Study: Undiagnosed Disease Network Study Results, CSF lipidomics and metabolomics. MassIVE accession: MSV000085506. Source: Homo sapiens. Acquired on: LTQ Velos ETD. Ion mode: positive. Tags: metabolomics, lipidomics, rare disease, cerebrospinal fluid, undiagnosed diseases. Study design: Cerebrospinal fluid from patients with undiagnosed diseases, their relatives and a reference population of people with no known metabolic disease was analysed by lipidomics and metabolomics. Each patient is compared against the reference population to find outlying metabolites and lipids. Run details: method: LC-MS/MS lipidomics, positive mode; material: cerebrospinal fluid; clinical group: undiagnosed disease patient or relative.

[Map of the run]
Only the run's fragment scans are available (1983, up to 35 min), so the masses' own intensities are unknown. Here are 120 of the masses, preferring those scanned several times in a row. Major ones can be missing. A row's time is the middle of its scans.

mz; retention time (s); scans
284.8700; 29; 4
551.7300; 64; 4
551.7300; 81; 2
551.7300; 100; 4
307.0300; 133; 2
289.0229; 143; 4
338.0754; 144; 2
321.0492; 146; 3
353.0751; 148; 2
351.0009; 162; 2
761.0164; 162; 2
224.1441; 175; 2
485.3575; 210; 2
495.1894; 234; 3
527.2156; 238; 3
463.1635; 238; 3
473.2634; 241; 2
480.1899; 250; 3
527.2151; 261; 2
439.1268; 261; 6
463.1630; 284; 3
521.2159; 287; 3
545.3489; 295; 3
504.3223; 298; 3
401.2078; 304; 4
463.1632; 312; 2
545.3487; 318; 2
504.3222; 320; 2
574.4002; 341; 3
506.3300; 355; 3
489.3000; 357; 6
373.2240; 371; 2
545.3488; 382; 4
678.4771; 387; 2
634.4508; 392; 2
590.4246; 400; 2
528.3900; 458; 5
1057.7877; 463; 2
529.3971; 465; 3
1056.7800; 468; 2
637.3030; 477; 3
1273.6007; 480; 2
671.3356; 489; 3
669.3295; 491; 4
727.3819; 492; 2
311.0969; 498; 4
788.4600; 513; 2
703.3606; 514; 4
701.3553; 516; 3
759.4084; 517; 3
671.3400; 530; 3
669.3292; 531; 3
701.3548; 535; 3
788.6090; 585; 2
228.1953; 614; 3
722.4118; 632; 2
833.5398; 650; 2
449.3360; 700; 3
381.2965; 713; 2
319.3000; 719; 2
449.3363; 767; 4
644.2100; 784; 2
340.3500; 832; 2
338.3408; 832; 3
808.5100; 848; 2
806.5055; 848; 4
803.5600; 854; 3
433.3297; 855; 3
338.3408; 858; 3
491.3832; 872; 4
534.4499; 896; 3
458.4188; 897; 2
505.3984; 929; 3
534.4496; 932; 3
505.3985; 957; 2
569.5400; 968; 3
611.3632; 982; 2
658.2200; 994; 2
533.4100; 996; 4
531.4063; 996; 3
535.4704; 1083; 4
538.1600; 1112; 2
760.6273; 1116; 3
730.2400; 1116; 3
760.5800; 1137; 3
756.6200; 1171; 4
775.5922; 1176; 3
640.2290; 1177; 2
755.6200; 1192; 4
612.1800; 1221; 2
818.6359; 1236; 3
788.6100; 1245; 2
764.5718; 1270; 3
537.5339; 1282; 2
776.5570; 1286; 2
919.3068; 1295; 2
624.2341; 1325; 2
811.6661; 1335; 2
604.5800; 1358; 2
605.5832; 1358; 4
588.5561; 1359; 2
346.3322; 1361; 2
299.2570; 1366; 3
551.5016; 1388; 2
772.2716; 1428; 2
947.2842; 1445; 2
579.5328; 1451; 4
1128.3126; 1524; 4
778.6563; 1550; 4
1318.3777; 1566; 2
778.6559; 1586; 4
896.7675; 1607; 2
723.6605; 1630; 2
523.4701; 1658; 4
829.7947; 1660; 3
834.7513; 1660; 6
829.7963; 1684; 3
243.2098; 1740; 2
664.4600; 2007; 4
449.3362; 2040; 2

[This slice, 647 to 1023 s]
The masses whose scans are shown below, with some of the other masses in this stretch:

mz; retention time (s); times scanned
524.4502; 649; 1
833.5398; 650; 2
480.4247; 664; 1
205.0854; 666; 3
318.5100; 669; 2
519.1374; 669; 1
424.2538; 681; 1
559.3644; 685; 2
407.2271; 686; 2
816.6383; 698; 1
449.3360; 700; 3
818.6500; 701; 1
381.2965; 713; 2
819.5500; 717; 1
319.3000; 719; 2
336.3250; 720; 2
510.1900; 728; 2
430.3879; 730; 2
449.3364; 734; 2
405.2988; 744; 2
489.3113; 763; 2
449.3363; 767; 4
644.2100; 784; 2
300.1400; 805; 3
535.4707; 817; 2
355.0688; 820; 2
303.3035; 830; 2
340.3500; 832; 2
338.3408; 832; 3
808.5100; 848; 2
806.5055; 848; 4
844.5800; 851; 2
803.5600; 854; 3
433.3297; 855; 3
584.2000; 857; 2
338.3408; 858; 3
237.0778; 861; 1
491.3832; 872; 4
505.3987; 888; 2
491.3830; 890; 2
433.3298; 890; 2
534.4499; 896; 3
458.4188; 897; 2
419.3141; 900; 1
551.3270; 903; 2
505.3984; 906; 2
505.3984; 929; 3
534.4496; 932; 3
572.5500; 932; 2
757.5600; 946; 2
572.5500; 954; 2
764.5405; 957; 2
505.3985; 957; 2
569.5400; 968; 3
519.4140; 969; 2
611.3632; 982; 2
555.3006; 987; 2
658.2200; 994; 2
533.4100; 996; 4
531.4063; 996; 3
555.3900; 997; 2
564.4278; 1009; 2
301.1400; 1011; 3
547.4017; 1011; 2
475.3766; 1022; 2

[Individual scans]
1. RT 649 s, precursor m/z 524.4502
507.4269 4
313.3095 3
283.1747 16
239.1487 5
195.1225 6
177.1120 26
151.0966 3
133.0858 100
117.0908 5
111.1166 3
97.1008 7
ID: Likely formula C28H58O7 ([M+NH4]+, ion C28H62NO7+).
Peak formulas, by exact mass:
- 97.1008 C7H13+
- 117.0908 C6H13O2+
- 195.1225 C8H19O5+
- 239.1487 C10H23O6+
- 283.1747 C12H27O7+
- 507.4269 C28H59O7+ loss of NH3
Ranked candidates for C28H58O7 [M+NH4]+:
- CCCCCCCCCCCCCCCCOCCOCCOCCOCCOCCOCCO, p=47%
- something else, p=53%

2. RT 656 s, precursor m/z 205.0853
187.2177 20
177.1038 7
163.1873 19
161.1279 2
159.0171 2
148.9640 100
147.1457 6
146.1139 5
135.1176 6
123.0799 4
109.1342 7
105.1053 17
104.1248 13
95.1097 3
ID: Ion formula probably C12H13O3+. A better scan would help confirm this. Much of the strong signal is not assigned to this ion.

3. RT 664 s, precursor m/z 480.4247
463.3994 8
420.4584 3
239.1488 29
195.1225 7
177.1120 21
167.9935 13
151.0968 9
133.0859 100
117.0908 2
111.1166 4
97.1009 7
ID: [M+NH4]+ of C26H54O6; a weak lead is 2-[2-[2-[2-(2-hexadecoxyethoxy)ethoxy]ethoxy]ethoxy]ethanol, CCCCCCCCCCCCCCCCOCCOCCOCCOCCOCCO or something close to it.
Peak formulas, by exact mass:
- 97.1009 C7H13+
- 111.1166 C8H15+
- 151.0968 C6H15O4+
- 195.1225 C8H19O5+
- 239.1488 C10H23O6+
- 463.3994 C26H55O6+ loss of NH3

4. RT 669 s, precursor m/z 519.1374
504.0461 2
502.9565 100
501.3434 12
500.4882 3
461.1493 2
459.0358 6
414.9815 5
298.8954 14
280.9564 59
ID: Reads as siloxane background ion. A better scan would help confirm this.

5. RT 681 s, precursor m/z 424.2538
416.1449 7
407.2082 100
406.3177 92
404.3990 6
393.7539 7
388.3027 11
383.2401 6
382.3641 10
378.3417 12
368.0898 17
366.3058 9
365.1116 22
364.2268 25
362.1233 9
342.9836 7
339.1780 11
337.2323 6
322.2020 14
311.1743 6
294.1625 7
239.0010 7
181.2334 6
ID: Ion formula probably C20H42NO4S2+. Another ion of the same compound would help confirm this. Much of the strong signal is not assigned to this ion.

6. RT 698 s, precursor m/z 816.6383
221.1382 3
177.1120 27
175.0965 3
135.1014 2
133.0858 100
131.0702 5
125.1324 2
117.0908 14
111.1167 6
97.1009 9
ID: Likely formula C42H86O13 ([M+NH4]+, ion C42H90NO13+).
Peak formulas, by exact mass:
- 97.1009 C7H13+
- 111.1167 C8H15+
- 117.0908 C6H13O2+
- 131.0702 C6H11O3+
- 133.0858 C6H13O3+
- 177.1120 C8H17O4+
Ranked candidates for C42H86O13 [M+NH4]+:
- CCCCCCCCCCCCCCCCCCOCCOCCOCCOCCOCCOCCOCCOCCOCCOCCOCCOCCO, p=49%
- something else, p=51%

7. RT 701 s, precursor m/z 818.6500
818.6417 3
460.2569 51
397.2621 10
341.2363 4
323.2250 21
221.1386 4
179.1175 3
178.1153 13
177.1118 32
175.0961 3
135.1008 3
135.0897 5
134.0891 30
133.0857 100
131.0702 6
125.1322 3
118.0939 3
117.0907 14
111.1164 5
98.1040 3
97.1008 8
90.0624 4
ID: Low-mass fragments fit 133.0857 C6H13O3+, 131.0702 C6H11O3+, 117.0907 C6H13O2+, 111.1164 C8H15+, 97.1008 C7H13+. Possible markers: 133.0857 (polyethylene glycol unit). Formula: undetermined. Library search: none.

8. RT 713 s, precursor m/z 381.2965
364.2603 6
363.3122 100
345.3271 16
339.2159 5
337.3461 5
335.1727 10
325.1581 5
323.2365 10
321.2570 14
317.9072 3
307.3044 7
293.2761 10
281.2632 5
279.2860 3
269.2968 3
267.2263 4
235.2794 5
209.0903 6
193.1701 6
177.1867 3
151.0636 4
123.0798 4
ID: Ion formula probably C21H42NaO4+. Another ion of the same compound would help confirm this. Much of the strong signal is not assigned to this ion.

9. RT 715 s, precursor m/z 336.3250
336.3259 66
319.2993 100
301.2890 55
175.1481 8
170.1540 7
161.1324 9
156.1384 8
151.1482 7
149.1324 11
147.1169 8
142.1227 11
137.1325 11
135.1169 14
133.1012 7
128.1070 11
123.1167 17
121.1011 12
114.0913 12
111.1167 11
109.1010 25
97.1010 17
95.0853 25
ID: A weak lead: FA 22:2 amide, C22H41NO, [M+H]+.
Peak formulas, by exact mass:
- 95.0853 C7H11+
- 97.1010 C7H13+
- 109.1010 C8H13+
- 111.1167 C8H15+
- 114.0913 C6H12NO+
- 121.1011 C9H13+
- 123.1167 C9H15+
- 128.1070 C7H14NO+
- 133.1012 C10H13+
- 135.1169 C10H15+
- 137.1325 C10H17+
- 142.1227 C8H16NO+
- 147.1169 C11H15+
- 149.1324 C11H17+
- 151.1482 C11H19+
- 156.1384 C9H18NO+
- 161.1324 C12H17+
- 170.1540 C10H20NO+
- 175.1481 C13H19+
- 301.2890 C22H37+ loss of H2O + NH3
- 319.2993 C22H39O+ loss of NH3
- 336.3259 precursor

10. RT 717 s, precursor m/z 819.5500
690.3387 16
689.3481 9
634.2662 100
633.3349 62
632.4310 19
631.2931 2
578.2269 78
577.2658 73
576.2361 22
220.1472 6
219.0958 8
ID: Ion formula probably C48H73N4O7+. What was isolated is the M+2 isotope of that ion.

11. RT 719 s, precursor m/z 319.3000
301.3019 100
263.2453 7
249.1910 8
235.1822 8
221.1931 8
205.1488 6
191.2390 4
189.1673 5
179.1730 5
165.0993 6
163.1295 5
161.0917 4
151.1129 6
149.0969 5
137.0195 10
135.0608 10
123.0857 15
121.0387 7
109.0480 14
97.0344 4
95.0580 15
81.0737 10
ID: Ion formula C22H39O+; adduct and structure open. A better scan would help confirm this. Much of the strong signal is not assigned to this ion.

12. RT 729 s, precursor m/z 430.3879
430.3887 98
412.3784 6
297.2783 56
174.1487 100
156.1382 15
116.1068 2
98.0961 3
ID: Likely formula C25H51NO4 ([M+H]+, ion C25H52NO4+).
Peak formulas, by exact mass:
- 156.1382 C9H18NO+
- 174.1487 C9H20NO2+
- 297.2783 C19H37O2+
- 412.3784 C25H50NO3+ loss of H2O
- 430.3887 precursor
Ranked candidates for C25H51NO4 [M+H]+:
- CCCCCCCCCCCCCCCC(=O)OC(C)CN(CC(C)O)CC(C)O (in silico), p=17%
- something else, p=83%

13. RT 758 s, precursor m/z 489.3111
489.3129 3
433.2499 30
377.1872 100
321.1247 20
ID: Likely formula C29H45O4P ([M+H]+, ion C29H46O4P+).
Peak formulas, by exact mass:
- 321.1247 C17H22O4P+
- 377.1872 C21H30O4P+
- 433.2499 C25H38O4P+ loss of C4H8
- 489.3129 precursor
Ranked candidates for C29H45O4P [M+H]+:
- bis(2,4-ditert-butylphenyl) methyl phosphate, COP(=O)(Oc1ccc(C(C)(C)C)cc1C(C)(C)C)Oc1ccc(C(C)(C)C)cc1C(C)(C)C, p=37%
- something else, p=63%

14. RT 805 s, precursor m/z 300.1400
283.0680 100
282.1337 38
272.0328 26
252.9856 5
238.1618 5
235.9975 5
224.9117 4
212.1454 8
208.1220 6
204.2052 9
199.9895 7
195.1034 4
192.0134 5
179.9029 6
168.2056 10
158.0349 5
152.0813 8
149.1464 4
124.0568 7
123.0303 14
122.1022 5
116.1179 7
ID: Formula: undetermined. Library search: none.

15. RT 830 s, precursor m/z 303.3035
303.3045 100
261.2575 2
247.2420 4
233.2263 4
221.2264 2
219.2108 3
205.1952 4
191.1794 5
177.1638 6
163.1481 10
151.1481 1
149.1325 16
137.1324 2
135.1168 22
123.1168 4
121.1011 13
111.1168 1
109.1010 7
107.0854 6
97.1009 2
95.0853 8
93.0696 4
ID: Ion formula C22H39+; adduct and structure open. May be an in-source fragment.
Peak formulas, by exact mass:
- 93.0696 C7H9+
- 95.0853 C7H11+
- 97.1009 C7H13+
- 107.0854 C8H11+
- 109.1010 C8H13+
- 111.1168 C8H15+
- 121.1011 C9H13+
- 123.1168 C9H15+
- 135.1168 C10H15+
- 137.1324 C10H17+
- 149.1325 C11H17+
- 151.1481 C11H19+
- 163.1481 C12H19+
- 177.1638 C13H21+
- 191.1794 C14H23+
- 205.1952 C15H25+ loss of C7H14
- 219.2108 C16H27+ loss of C6H12
- 221.2264 C16H29+ loss of C6H10
- 233.2263 C17H29+ loss of C5H10
- 247.2420 C18H31+ loss of C4H8
- 261.2575 C19H33+ loss of C3H6
- 303.3045 precursor

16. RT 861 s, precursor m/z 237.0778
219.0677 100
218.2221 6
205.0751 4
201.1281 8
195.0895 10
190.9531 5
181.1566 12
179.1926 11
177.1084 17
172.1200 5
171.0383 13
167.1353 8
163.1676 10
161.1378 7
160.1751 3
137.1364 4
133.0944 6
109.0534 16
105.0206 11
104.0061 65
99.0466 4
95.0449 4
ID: Ion formula probably C12H14ClN2O+.

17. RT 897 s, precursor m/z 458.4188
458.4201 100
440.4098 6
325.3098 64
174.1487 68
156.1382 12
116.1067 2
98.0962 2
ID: Ion formula C27H56NO4+; adduct and structure open.
Peak formulas, by exact mass:
- 156.1382 C9H18NO+
- 174.1487 C9H20NO2+
- 325.3098 C21H41O2+
- 440.4098 C27H54NO3+ loss of H2O
- 458.4201 precursor

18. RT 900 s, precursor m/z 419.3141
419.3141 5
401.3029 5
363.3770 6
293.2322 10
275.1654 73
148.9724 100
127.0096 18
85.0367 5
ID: Ion formula probably C26H43O4+. Much of the strong signal is not assigned to this ion.

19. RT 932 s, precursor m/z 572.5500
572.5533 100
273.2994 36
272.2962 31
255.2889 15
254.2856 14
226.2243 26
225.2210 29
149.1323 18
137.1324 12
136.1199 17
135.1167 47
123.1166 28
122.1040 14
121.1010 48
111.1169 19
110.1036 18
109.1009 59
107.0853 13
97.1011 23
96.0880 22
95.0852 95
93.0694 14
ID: Low-mass fragments fit 149.1323 C11H17+, 137.1324 C10H17+, 135.1167 C10H15+, 123.1166 C9H15+, 121.1010 C9H13+, 111.1169 C8H15+, 109.1009 C8H13+, 107.0853 C8H11+, 97.1011 C7H13+, 95.0852 C7H11+, 93.0694 C7H9+. Formula: undetermined. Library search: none.

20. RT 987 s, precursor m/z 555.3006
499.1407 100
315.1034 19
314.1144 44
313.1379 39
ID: Ion formula C36H44O3P+; adduct and structure open. A better scan would help confirm this. Much of the strong signal is not assigned to this ion.

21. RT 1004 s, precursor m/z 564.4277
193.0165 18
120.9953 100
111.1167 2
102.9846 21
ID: Ion formula C30H62NO6S+; adduct and structure open.
Peak formulas, by exact mass:
- 102.9846 C3H3O2S+
- 120.9953 C3H5O3S+
- 193.0165 C6H9O5S+

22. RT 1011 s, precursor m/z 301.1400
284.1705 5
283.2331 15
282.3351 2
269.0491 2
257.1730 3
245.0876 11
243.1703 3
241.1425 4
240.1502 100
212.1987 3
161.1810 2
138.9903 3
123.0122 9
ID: Ion formula probably C16H22NaO4+.

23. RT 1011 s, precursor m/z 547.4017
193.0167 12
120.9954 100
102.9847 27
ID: Ion formula probably C30H59O6S+.
Peak formulas, by exact mass:
- 102.9847 C3H3O2S+
- 120.9954 C3H5O3S+
- 193.0167 C6H9O5S+

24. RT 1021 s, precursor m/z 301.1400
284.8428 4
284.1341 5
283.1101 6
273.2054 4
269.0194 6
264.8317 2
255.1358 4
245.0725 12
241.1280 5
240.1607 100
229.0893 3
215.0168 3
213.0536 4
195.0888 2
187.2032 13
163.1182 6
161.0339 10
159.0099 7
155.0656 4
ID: Ion formula C16H22NaO4+; adduct and structure open. Another ion of the same compound would help confirm this.

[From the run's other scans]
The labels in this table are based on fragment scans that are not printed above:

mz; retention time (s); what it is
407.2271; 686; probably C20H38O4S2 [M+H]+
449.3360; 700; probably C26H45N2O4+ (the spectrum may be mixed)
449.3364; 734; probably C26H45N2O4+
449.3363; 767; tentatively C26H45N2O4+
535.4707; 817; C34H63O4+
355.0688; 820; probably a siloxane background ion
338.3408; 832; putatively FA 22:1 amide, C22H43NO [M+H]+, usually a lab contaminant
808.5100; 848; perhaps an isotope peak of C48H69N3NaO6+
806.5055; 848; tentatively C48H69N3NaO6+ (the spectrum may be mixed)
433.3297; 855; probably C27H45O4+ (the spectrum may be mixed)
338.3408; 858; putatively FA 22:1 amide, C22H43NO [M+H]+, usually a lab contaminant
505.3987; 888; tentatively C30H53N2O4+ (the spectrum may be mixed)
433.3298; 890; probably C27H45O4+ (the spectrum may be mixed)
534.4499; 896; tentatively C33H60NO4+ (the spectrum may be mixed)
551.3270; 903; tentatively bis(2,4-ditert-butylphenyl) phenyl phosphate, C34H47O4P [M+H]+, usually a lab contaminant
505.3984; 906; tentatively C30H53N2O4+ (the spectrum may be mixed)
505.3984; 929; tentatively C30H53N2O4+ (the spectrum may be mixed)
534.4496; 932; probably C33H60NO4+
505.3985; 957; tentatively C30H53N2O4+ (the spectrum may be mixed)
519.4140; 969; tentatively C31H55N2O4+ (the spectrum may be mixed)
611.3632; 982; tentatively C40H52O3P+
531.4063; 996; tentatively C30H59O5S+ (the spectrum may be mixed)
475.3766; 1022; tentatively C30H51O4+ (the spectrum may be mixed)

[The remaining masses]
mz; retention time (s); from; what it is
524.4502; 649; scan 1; probably C28H58O7 [M+NH4]+
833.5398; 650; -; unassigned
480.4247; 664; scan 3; tentatively 2-[2-[2-[2-(2-hexadecoxyethoxy)ethoxy]ethoxy]ethoxy]ethanol or an isomer, C26H54O6 [M+NH4]+, usually a lab contaminant
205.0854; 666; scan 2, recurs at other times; tentatively C12H13O3+ (the spectrum may be mixed) (perhaps background, or a peak's tail)
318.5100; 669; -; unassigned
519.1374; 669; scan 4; probably a siloxane background ion
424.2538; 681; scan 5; tentatively C20H42NO4S2+ (the spectrum may be mixed)
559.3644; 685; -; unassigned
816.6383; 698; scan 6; probably C42H86O13 [M+NH4]+
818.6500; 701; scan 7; unassigned
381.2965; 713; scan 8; tentatively C21H42NaO4+ (the spectrum may be mixed)
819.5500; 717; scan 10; perhaps an isotope peak of C48H73N4O7+
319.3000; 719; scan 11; probably C22H39O+ (the spectrum may be mixed)
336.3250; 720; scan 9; tentatively FA 22:2 amide, C22H41NO [M+H]+, usually a lab contaminant
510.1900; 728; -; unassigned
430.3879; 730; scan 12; probably C25H51NO4 [M+H]+
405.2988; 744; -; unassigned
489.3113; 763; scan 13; probably C29H45O4P [M+H]+
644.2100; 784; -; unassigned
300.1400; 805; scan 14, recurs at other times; unassigned (perhaps background, or a peak's tail)
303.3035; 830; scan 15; C22H39+
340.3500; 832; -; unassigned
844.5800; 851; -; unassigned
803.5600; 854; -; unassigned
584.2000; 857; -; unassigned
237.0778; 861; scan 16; tentatively C12H14ClN2O+
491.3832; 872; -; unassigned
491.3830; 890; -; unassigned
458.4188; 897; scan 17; C27H56NO4+
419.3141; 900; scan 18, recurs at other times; tentatively C26H43O4+ (the spectrum may be mixed) (perhaps background, or a peak's tail)
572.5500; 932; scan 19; unassigned
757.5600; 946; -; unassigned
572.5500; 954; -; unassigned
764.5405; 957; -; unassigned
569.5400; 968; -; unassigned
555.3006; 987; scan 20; probably C36H44O3P+ (the spectrum may be mixed)
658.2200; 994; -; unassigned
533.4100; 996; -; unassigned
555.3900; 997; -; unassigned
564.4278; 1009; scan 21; C30H62NO6S+
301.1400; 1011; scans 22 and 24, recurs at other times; tentatively C16H22NaO4+ (perhaps background, or a peak's tail)
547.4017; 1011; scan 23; tentatively C30H59O6S+